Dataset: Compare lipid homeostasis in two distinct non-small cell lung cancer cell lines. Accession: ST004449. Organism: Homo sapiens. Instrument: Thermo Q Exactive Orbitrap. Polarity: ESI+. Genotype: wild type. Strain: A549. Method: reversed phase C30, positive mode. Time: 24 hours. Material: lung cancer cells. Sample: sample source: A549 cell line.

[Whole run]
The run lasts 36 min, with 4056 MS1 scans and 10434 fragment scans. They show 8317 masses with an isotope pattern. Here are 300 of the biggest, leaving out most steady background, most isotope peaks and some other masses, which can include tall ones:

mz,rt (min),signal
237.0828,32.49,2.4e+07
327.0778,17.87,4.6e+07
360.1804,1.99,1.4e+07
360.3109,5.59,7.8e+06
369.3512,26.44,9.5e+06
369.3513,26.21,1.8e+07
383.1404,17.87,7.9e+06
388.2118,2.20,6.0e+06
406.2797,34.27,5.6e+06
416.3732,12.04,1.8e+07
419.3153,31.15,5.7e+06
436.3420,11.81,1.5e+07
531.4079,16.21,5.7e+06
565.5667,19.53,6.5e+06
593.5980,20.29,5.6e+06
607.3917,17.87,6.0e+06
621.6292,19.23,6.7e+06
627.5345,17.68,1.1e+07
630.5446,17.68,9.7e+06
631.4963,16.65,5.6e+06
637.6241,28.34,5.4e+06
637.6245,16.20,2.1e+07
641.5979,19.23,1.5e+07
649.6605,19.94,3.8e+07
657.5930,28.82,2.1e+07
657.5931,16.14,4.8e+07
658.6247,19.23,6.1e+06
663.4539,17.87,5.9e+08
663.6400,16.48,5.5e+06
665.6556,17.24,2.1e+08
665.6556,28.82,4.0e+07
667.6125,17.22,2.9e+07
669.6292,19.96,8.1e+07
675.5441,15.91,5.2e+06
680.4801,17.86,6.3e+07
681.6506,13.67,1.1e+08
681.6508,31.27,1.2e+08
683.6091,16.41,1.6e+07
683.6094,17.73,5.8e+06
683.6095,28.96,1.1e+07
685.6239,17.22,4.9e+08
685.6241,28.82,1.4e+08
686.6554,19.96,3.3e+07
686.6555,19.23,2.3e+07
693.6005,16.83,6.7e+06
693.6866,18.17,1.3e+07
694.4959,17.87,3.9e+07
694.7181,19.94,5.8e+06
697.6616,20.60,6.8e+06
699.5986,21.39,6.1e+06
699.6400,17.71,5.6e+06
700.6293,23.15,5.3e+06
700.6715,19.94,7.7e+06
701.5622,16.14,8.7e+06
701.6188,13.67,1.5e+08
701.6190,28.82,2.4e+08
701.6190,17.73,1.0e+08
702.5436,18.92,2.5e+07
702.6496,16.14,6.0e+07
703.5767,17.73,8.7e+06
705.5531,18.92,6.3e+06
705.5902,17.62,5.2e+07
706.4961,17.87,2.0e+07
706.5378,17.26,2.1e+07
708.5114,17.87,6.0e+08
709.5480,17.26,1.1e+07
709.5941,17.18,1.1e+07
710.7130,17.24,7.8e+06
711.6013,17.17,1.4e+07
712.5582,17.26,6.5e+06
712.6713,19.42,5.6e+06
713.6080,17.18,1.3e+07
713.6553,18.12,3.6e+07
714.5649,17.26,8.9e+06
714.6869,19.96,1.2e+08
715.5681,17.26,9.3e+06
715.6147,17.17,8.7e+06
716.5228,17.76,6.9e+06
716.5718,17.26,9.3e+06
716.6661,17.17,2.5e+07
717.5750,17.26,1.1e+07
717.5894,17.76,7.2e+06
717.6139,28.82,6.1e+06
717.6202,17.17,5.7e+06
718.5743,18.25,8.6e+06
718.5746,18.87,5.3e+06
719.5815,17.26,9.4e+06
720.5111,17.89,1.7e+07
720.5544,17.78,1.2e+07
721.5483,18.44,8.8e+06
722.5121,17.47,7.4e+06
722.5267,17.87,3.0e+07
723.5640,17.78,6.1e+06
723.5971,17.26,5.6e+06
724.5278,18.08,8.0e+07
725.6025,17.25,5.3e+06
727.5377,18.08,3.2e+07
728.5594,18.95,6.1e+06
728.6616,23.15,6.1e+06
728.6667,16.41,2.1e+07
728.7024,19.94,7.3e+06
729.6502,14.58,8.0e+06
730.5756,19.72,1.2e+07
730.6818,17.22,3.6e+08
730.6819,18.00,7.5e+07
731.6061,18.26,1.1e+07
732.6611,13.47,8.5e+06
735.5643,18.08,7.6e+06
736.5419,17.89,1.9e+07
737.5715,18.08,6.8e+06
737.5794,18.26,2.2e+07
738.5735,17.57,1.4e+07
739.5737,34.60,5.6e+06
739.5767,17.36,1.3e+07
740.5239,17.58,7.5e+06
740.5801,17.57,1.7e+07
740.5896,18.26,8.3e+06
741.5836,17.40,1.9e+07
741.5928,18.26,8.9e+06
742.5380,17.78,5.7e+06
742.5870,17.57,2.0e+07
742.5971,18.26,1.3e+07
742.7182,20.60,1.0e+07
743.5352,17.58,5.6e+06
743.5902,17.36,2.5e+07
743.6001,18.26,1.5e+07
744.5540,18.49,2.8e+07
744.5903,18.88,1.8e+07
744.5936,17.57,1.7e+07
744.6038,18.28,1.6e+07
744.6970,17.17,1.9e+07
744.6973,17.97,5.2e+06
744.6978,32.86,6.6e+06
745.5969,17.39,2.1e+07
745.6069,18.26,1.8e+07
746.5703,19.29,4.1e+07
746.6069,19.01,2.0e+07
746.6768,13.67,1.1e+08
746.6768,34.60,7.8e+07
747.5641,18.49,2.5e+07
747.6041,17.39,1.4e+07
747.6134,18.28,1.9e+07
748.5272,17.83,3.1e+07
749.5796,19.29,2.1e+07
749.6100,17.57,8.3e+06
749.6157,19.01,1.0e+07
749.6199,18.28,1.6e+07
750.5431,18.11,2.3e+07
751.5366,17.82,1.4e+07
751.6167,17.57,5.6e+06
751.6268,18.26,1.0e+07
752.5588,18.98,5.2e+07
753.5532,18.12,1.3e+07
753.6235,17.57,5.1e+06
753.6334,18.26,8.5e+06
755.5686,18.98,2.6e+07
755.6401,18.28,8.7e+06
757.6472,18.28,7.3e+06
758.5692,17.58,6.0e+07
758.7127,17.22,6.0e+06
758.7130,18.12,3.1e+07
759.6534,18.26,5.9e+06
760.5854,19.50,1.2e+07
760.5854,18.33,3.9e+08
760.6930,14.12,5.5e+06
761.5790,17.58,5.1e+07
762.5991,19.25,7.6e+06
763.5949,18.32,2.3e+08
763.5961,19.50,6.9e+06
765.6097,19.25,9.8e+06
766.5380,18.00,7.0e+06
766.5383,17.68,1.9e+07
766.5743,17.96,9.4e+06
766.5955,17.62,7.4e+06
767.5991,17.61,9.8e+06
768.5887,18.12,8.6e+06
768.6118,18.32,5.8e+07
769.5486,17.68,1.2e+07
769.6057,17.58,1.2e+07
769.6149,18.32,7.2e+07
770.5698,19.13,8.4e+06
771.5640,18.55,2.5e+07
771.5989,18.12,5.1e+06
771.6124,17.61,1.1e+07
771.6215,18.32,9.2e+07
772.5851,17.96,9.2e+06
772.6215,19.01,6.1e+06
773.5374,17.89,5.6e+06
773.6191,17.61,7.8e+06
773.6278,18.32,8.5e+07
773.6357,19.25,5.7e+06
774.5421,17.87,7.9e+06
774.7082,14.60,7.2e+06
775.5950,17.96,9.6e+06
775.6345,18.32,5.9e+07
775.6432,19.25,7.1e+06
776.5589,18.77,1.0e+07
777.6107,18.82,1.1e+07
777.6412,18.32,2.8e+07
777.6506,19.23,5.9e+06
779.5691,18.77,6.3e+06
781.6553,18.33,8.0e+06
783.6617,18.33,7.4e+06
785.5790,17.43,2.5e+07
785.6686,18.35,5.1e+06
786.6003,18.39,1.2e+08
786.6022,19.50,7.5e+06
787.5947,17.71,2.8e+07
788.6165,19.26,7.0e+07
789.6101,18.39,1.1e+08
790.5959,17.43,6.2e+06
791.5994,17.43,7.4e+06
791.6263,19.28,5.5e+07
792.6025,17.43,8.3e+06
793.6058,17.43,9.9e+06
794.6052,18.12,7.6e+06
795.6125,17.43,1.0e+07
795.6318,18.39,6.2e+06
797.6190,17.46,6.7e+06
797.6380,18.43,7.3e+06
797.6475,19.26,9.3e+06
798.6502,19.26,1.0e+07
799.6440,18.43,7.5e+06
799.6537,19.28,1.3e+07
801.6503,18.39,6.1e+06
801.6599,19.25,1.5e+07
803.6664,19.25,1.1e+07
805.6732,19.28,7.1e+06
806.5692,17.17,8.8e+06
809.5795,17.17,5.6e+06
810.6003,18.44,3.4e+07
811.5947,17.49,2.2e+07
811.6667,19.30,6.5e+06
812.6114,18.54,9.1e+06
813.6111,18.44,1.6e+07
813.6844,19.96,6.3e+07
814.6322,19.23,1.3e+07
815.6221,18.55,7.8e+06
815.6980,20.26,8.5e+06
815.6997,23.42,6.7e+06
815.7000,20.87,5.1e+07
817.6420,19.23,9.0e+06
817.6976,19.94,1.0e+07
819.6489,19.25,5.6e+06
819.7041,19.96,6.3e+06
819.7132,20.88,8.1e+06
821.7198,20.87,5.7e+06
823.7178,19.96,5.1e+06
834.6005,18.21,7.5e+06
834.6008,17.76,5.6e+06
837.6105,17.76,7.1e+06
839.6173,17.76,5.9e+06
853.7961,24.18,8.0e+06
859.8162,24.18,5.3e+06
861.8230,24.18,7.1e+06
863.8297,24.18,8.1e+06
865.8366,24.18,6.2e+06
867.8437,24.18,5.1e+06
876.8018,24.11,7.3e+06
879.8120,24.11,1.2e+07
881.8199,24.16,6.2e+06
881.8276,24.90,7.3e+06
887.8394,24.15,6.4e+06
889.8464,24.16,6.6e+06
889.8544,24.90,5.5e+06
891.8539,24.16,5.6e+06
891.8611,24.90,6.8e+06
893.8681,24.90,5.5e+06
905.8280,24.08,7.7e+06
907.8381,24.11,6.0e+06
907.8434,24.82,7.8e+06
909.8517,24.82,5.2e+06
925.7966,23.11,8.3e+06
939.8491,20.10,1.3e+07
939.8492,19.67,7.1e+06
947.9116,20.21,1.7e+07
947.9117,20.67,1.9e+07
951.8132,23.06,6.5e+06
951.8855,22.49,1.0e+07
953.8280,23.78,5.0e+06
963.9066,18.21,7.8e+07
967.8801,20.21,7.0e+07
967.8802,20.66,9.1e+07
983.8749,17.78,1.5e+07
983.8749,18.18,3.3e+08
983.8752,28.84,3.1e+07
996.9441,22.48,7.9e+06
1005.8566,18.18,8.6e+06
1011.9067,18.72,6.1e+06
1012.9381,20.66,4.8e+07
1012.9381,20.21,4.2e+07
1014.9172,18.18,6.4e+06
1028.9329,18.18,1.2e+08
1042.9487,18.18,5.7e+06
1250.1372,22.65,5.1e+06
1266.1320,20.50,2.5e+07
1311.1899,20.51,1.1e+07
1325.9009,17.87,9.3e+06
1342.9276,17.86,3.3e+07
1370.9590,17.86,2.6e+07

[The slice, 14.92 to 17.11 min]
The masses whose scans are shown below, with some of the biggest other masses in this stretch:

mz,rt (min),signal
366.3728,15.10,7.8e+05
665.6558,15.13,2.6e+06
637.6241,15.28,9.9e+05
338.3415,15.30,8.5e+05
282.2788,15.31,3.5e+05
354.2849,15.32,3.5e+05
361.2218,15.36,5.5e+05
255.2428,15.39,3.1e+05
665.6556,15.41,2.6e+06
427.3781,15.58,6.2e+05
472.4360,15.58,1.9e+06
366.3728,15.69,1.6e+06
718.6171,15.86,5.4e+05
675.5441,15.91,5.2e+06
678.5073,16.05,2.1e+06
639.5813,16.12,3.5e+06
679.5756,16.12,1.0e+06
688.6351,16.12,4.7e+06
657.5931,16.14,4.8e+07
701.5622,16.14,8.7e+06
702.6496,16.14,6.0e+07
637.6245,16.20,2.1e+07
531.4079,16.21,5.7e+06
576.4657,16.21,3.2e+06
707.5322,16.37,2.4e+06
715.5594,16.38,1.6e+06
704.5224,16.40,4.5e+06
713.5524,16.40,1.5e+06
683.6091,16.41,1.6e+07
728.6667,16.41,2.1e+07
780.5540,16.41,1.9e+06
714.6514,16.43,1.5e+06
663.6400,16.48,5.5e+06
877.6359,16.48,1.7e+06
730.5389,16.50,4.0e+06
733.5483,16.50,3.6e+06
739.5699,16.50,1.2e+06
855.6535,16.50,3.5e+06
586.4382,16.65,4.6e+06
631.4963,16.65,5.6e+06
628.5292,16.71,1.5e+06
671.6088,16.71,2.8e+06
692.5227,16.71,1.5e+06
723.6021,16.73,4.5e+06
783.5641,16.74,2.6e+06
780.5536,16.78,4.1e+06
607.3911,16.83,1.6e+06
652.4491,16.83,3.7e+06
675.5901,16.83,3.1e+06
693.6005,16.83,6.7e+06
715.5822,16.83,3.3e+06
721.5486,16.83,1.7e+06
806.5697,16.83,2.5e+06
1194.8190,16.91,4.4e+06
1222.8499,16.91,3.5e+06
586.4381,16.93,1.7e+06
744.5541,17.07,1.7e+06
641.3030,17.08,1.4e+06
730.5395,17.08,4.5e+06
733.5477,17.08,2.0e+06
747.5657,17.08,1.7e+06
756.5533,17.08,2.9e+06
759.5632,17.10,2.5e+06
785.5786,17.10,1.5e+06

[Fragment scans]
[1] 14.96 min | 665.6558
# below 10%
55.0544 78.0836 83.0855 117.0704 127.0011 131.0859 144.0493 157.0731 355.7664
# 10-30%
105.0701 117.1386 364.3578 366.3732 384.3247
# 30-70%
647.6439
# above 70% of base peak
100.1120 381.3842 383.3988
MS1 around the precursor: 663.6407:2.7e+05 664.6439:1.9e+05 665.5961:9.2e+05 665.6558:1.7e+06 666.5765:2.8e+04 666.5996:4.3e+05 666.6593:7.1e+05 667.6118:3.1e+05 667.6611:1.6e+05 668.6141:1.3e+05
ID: Assigned ions: 647.6439 C42H83N2O2+, 383.3988 C24H51N2O+, 381.3842 C24H49N2O+, 364.3578 C24H46NO+, 117.1386 C6H17N2+, 100.1120 C6H14N+. Ion C42H85N2O3+, likely [M+H]+ of C42H84N2O3; structure open. Estimated probability 0.99. Class: Fatty Acyls.
Possible structures for C42H84N2O3 [M+H]+ (probability):
CCCCCCCCCCCCCCCCCC(=O)NCCCCCCNC(=O)CCCCCCCCCCC(O)CCCCCC (in silico): 0.18
CCCCCCCCCCCCCCCCCC(=O)NCCCCCCNC(=O)CC(O)CCCCCCCCCCCCCCC (in silico): 0.03
other: 0.79

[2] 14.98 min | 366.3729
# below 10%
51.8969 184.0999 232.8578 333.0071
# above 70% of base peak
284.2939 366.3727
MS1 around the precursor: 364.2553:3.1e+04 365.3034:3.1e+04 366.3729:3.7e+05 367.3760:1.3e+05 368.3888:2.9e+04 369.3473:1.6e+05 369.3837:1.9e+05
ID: Ion formula C24H48NO+; adduct and structure open. Estimated probability 0.95.
Possible structures for C24H47NO [M+H]+ (probability):
N-cyclohexyloctadecanamide, CCCCCCCCCCCCCCCCCC(=O)NC1CCCCC1: 0.24
N-(3-ethylcyclobutyl)octadecanamide, CCCCCCCCCCCCCCCCCC(=O)NC1CC(CC)C1: 0.04
other: 0.72

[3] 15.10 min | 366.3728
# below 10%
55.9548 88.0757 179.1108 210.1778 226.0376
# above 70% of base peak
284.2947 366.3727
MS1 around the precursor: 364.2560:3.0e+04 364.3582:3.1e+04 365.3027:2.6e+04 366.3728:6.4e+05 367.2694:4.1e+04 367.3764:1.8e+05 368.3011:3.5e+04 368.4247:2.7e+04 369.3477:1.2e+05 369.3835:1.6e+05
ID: Fragment formulas: 284.2947 C18H38NO+, 88.0757 C4H10NO+. Ion formula C24H48NO+; adduct and structure open. Estimated probability 0.91.
Possible structures for C24H47NO [M+H]+ (probability):
N-cyclohexyloctadecanamide, CCCCCCCCCCCCCCCCCC(=O)NC1CCCCC1: 0.22
N-(3-ethylcyclobutyl)octadecanamide, CCCCCCCCCCCCCCCCCC(=O)NC1CC(CC)C1: 0.05
other: 0.73

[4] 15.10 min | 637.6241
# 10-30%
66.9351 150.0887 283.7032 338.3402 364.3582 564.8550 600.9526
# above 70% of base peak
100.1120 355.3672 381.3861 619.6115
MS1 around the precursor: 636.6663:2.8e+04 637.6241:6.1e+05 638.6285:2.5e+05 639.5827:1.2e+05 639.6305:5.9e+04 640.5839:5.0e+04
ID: Fragments: 619.6115 C40H79N2O2+, 355.3672 C22H47N2O+, 338.3402 C22H44NO+, 100.1120 C6H14N+. Ion C40H81N2O3+, likely [M+H]+ of C40H80N2O3; structure open. Estimated probability 0.97. Class: Fatty Acyls.

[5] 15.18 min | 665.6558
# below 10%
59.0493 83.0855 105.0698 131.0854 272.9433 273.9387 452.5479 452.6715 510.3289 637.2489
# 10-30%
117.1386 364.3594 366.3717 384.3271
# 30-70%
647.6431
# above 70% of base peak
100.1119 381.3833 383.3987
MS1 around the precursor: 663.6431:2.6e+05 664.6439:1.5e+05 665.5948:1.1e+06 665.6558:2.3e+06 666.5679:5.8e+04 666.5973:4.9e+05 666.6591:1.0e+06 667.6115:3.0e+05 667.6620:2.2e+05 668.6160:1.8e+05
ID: Fragments: 647.6431 C42H83N2O2+, 383.3987 C24H51N2O+, 381.3833 C24H49N2O+, 100.1119 C6H14N+. Ion C42H85N2O3+, likely [M+H]+ of C42H84N2O3; structure open. Estimated probability 0.99. Class: Fatty Acyls.
Possible structures for C42H84N2O3 [M+H]+ (probability):
CCCCCCCCCCCCCCCCCC(=O)NCCCCCCNC(=O)CCCCCCCCCCC(O)CCCCCC (in silico): 0.18
CCCCCCCCCCCCCCCCCC(=O)NCCCCCCNC(=O)CC(O)CCCCCCCCCCCCCCC (in silico): 0.03
other: 0.79

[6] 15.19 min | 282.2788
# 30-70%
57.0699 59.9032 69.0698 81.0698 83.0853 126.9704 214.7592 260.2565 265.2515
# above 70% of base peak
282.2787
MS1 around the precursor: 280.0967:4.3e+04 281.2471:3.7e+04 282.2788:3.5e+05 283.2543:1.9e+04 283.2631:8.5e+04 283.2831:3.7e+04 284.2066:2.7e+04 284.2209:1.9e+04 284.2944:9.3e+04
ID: Assigned ions: 265.2515 C18H33O+, 83.0853 C6H11+, 81.0698 C6H9+, 69.0698 C5H9+, 57.0699 C4H9+. Ion formula C18H36NO+; adduct and structure open. Estimated probability 0.97.

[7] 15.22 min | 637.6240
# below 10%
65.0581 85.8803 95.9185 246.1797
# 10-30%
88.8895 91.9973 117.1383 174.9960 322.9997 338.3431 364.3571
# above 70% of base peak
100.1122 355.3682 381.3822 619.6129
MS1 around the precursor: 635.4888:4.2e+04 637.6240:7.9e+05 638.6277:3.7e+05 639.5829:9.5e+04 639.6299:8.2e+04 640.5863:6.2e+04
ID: Ion C40H81N2O3+, likely [M+H]+ of C40H80N2O3; structure open. Estimated probability 0.97. Class: Fatty Acyls.

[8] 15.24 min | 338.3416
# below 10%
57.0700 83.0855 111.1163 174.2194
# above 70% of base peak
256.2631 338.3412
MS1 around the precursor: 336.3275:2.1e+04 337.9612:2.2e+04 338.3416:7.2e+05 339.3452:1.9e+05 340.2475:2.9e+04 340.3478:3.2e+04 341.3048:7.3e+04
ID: Fragment formulas: 256.2631 C16H34NO+, 83.0855 C6H11+, 57.0700 C4H9+. Ion formula C22H44NO+; adduct and structure open. Estimated probability 1.00.

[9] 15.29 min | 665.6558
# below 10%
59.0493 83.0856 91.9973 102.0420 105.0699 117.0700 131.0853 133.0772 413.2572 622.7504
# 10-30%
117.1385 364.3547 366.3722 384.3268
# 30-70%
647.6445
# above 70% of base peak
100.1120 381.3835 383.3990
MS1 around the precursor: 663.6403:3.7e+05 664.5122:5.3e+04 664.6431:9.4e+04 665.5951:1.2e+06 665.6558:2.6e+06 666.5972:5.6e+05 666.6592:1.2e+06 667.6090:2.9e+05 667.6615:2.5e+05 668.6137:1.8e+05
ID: Assigned ions: 383.3990 C24H51N2O+, 100.1120 C6H14N+. Ion C42H85N2O3+, likely [M+H]+ of C42H84N2O3; structure open. Estimated probability 0.99. Class: Fatty Acyls.
Possible structures for C42H84N2O3 [M+H]+ (probability):
CCCCCCCCCCCCCCCCCC(=O)NCCCCCCNC(=O)CCCCCCCCCCC(O)CCCCCC (in silico): 0.18
CCCCCCCCCCCCCCCCCC(=O)NCCCCCCNC(=O)CC(O)CCCCCCCCCCCCCCC (in silico): 0.03
other: 0.79

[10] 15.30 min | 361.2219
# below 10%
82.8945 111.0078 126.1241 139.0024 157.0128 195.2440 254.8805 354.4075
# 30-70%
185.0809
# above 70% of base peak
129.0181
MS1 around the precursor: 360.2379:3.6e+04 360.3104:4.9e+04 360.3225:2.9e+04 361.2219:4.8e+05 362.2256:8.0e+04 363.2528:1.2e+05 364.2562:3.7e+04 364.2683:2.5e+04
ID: Putatively Tributyl citrate (C18H32O7, [M+H]+): CCCCOC(=O)CC(O)(CC(=O)OCCCC)C(=O)OCCCC. Class: Carboxylic acids and derivatives.

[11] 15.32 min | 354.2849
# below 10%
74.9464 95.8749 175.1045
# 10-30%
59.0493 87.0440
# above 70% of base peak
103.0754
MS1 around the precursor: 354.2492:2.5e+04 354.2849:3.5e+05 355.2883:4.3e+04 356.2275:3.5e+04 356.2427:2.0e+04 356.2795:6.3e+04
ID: Fragments: 103.0754 C5H11O2+, 87.0440 C4H7O2+, 59.0493 C3H7O+. Ion C17H40NO6+, likely [M+NH4]+ of C17H36O6; structure open. Estimated probability 0.92. Class: Organooxygen compounds.
Possible structures for C17H36O6 [M+NH4]+ (probability):
CCCCOCCOCCOCOCCOCCOCCCC: 0.24
other: 0.76

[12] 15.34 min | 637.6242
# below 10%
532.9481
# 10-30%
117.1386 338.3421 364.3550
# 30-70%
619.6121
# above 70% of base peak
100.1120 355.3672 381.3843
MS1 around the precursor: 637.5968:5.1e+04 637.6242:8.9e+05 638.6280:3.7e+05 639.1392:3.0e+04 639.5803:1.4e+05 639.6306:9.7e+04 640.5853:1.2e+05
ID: Fragment formulas: 619.6121 C40H79N2O2+, 381.3843 C24H49N2O+, 364.3550 C24H46NO+, 355.3672 C22H47N2O+, 338.3421 C22H44NO+, 100.1120 C6H14N+. Ion C40H81N2O3+, likely [M+H]+ of C40H80N2O3; structure open. Estimated probability 0.98. Class: Fatty Acyls.

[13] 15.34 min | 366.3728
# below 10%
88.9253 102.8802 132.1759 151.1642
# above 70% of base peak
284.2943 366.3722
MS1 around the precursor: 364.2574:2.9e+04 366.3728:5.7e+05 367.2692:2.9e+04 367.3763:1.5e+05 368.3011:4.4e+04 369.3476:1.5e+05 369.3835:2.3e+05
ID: Ion formula C24H48NO+; adduct and structure open. Estimated probability 0.97.
Possible structures for C24H47NO [M+H]+ (probability):
N-cyclohexyloctadecanamide, CCCCCCCCCCCCCCCCCC(=O)NC1CCCCC1: 0.12
N-(3-ethylcyclobutyl)octadecanamide, CCCCCCCCCCCCCCCCCC(=O)NC1CC(CC)C1: 0.04
other: 0.84

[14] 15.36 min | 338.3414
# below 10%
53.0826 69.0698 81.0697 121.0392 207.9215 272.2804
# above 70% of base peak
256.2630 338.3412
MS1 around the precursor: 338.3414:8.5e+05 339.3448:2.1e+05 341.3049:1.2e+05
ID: Fragment formulas: 256.2630 C16H34NO+, 81.0697 C6H9+, 69.0698 C5H9+. Ion formula C22H44NO+; adduct and structure open. Estimated probability 0.94.
Possible structures for C22H43NO [M+H]+ (probability):
N-cyclohexylhexadecanamide, CCCCCCCCCCCCCCCC(=O)NC1CCCCC1: 0.22
other: 0.78

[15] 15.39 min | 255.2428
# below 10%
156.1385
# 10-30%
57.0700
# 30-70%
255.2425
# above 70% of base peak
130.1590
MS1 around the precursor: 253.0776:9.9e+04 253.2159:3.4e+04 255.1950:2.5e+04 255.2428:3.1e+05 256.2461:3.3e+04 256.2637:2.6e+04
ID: Assigned product ions: 156.1385 C9H18NO+, 130.1590 C8H20N+, 57.0700 C4H9+. Ion C15H31N2O+, likely [M+H]+ of C15H30N2O; structure open. Estimated probability 0.99. Class: Organic carbonic acids and derivatives.
Possible structures for C15H30N2O [M+H]+ (probability):
1,1-dibutyl-3-cyclohexylurea, CCCCN(CCCC)C(=O)NC1CCCCC1: 0.32
3-cyclohexyl-1,1-bis(2-methylpropyl)urea, CC(C)CN(CC(C)C)C(=O)NC1CCCCC1: 0.17
other: 0.51

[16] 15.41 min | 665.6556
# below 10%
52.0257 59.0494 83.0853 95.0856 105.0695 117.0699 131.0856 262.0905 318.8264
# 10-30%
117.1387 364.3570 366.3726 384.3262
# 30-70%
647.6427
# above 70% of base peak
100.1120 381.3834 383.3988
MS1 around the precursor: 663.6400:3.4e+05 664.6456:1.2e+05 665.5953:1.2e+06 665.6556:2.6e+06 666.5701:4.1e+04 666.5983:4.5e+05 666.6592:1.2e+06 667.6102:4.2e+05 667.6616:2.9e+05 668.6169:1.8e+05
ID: Peaks explained: 383.3988 C24H51N2O+, 381.3834 C24H49N2O+, 100.1120 C6H14N+. Ion C42H85N2O3+, likely [M+H]+ of C42H84N2O3; structure open. Estimated probability 0.99. Class: Fatty Acyls.
Possible structures for C42H84N2O3 [M+H]+ (probability):
CCCCCCCCCCCCCCCCCC(=O)NCCCCCCNC(=O)CCCCCCCCCCC(O)CCCCCC (in silico): 0.18
CCCCCCCCCCCCCCCCCC(=O)NCCCCCCNC(=O)CC(O)CCCCCCCCCCCCCCC (in silico): 0.03
other: 0.79

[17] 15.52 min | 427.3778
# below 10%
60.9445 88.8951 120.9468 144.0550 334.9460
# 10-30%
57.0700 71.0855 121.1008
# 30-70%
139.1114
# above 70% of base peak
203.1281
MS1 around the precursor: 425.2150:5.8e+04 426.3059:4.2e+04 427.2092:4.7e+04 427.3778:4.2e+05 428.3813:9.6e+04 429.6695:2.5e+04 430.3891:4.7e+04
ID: Fragments: 203.1281 C10H19O4+, 139.1114 C9H15O+, 121.1008 C9H13+. Ion C26H51O4+, likely [M+H]+ of C26H50O4; structure open. Estimated probability 0.97. Class: Fatty Acyls.

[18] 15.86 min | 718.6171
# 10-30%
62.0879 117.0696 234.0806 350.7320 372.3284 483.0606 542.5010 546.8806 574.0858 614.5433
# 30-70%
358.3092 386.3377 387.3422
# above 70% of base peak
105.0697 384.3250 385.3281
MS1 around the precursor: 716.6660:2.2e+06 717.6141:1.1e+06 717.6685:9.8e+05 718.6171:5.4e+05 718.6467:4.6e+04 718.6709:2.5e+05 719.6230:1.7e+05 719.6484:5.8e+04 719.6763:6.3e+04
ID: Small ions: 117.0696 C9H9+, 105.0697 C8H9+. No formula scored well. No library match.

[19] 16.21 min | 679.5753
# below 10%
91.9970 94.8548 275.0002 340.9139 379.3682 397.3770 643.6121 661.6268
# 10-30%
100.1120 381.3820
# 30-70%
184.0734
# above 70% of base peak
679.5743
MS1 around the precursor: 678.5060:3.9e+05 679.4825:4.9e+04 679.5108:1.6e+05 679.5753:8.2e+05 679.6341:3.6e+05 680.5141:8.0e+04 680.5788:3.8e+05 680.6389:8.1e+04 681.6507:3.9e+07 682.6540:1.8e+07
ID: Small ions: 100.1120 C6H14N+. No formula scored well. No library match.

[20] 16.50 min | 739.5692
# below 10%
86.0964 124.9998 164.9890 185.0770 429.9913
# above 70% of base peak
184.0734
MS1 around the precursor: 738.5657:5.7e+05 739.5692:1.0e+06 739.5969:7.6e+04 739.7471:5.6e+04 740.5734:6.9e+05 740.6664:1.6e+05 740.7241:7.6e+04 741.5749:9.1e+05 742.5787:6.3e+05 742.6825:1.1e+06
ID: Small ions: 86.0964 C5H12N+. Formula candidates: C40H81N2NaO6P+ 0.13. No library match.

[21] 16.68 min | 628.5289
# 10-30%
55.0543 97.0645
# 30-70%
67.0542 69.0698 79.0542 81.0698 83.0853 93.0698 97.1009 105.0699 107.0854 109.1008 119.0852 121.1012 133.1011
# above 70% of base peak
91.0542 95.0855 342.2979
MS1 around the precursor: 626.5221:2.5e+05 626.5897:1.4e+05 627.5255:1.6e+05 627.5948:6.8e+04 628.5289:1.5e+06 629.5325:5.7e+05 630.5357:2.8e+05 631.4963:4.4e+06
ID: Small ions: 95.0855 C7H11+, 91.0542 C7H7+, 81.0698 C6H9+, 79.0542 C6H7+, 67.0542 C5H7+. Often a marker: 91.0542 (benzyl or tropylium); isomers are possible. No formula scored well. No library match.

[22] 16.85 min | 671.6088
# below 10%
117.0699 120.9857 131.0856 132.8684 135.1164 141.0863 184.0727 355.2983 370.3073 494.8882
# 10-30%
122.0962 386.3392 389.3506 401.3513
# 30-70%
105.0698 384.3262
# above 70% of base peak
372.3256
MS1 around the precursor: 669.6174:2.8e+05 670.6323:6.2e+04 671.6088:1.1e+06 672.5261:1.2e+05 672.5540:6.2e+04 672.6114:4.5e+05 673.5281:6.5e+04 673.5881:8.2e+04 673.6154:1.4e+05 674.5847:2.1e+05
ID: Formula candidates: C43H79N2O3+ 0.79. Top candidate: [M+H]+ of C43H78N2O3. Under C43H79N2O3+: peaks explained: 401.3513 C26H45N2O+, 384.3262 C26H42NO+, 372.3256 C25H42NO+, 105.0698 C8H9+. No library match.

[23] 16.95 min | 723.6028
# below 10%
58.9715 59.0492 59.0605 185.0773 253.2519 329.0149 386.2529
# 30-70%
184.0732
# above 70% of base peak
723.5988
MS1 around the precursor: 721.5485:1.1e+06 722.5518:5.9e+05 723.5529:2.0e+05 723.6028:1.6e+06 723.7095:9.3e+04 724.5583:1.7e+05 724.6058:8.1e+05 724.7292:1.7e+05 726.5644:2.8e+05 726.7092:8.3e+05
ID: Small ions: 59.0605 C2H7N2+, 59.0492 C3H7O+. No formula scored well. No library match.

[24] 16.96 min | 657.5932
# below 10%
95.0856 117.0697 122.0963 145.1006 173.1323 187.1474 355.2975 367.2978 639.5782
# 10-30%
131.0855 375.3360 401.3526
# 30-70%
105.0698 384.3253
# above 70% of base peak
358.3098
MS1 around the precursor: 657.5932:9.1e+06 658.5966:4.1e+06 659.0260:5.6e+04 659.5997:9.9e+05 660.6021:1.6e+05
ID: Assigned ions: 401.3526 C26H45N2O+, 384.3253 C26H42NO+, 375.3360 C24H43N2O+, 358.3098 C24H40NO+, 131.0855 C10H11+, 105.0698 C8H9+. Best ion formula, uncertain: C42H77N2O3+. Estimated probability 0.65.

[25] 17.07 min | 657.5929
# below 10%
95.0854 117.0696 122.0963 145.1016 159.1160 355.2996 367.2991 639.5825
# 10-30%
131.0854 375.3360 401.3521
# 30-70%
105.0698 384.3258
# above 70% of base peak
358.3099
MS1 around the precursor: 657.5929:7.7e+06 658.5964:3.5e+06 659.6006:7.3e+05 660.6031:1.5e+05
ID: Best ion formula, uncertain: C42H77N2O3+. Estimated probability 0.65.

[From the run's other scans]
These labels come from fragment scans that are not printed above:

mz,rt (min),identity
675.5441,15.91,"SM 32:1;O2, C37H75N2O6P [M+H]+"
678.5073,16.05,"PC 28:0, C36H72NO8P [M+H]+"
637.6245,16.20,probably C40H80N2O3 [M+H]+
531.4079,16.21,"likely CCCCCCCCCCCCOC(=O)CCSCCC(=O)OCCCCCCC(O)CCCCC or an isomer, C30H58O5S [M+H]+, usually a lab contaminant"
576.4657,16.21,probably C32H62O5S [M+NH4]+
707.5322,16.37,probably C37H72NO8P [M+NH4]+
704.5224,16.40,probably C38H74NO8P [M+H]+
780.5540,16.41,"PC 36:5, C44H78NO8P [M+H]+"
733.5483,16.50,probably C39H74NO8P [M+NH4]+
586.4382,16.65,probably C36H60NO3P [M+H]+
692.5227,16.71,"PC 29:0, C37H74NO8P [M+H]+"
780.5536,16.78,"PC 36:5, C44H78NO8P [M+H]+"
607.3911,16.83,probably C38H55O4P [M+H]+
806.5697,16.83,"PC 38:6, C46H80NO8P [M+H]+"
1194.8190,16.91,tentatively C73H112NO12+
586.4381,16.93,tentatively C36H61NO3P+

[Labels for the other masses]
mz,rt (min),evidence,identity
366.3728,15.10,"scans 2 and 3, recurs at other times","C24H48NO+ (perhaps background, or a peak's tail)"
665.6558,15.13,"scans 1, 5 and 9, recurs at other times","probably C42H84N2O3 [M+H]+ (perhaps background, or a peak's tail)"
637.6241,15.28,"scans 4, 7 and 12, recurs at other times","probably C40H80N2O3 [M+H]+ (perhaps background, or a peak's tail)"
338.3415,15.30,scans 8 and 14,C22H44NO+
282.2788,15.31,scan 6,C18H36NO+
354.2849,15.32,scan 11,probably C17H36O6 [M+NH4]+
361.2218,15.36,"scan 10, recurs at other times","putatively Tributyl citrate, C18H32O7 [M+H]+, usually a lab contaminant (perhaps background, or a peak's tail)"
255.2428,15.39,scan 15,probably C15H30N2O [M+H]+
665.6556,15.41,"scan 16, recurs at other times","probably C42H84N2O3 [M+H]+ (perhaps background, or a peak's tail)"
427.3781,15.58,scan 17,probably C26H50O4 [M+H]+
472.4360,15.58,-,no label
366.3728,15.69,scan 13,C24H48NO+
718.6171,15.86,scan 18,no label
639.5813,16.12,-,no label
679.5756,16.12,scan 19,no label
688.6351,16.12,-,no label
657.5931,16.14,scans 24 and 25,tentatively C42H77N2O3+
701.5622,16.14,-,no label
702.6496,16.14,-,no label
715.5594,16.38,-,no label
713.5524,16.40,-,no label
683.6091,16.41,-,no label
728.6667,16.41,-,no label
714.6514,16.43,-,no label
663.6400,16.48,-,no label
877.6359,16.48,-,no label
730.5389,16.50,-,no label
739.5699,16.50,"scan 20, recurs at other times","no label (perhaps background, or a peak's tail)"
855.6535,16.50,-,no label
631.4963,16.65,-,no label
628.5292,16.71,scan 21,no label
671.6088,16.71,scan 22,no label
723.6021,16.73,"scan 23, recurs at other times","no label (perhaps background, or a peak's tail)"
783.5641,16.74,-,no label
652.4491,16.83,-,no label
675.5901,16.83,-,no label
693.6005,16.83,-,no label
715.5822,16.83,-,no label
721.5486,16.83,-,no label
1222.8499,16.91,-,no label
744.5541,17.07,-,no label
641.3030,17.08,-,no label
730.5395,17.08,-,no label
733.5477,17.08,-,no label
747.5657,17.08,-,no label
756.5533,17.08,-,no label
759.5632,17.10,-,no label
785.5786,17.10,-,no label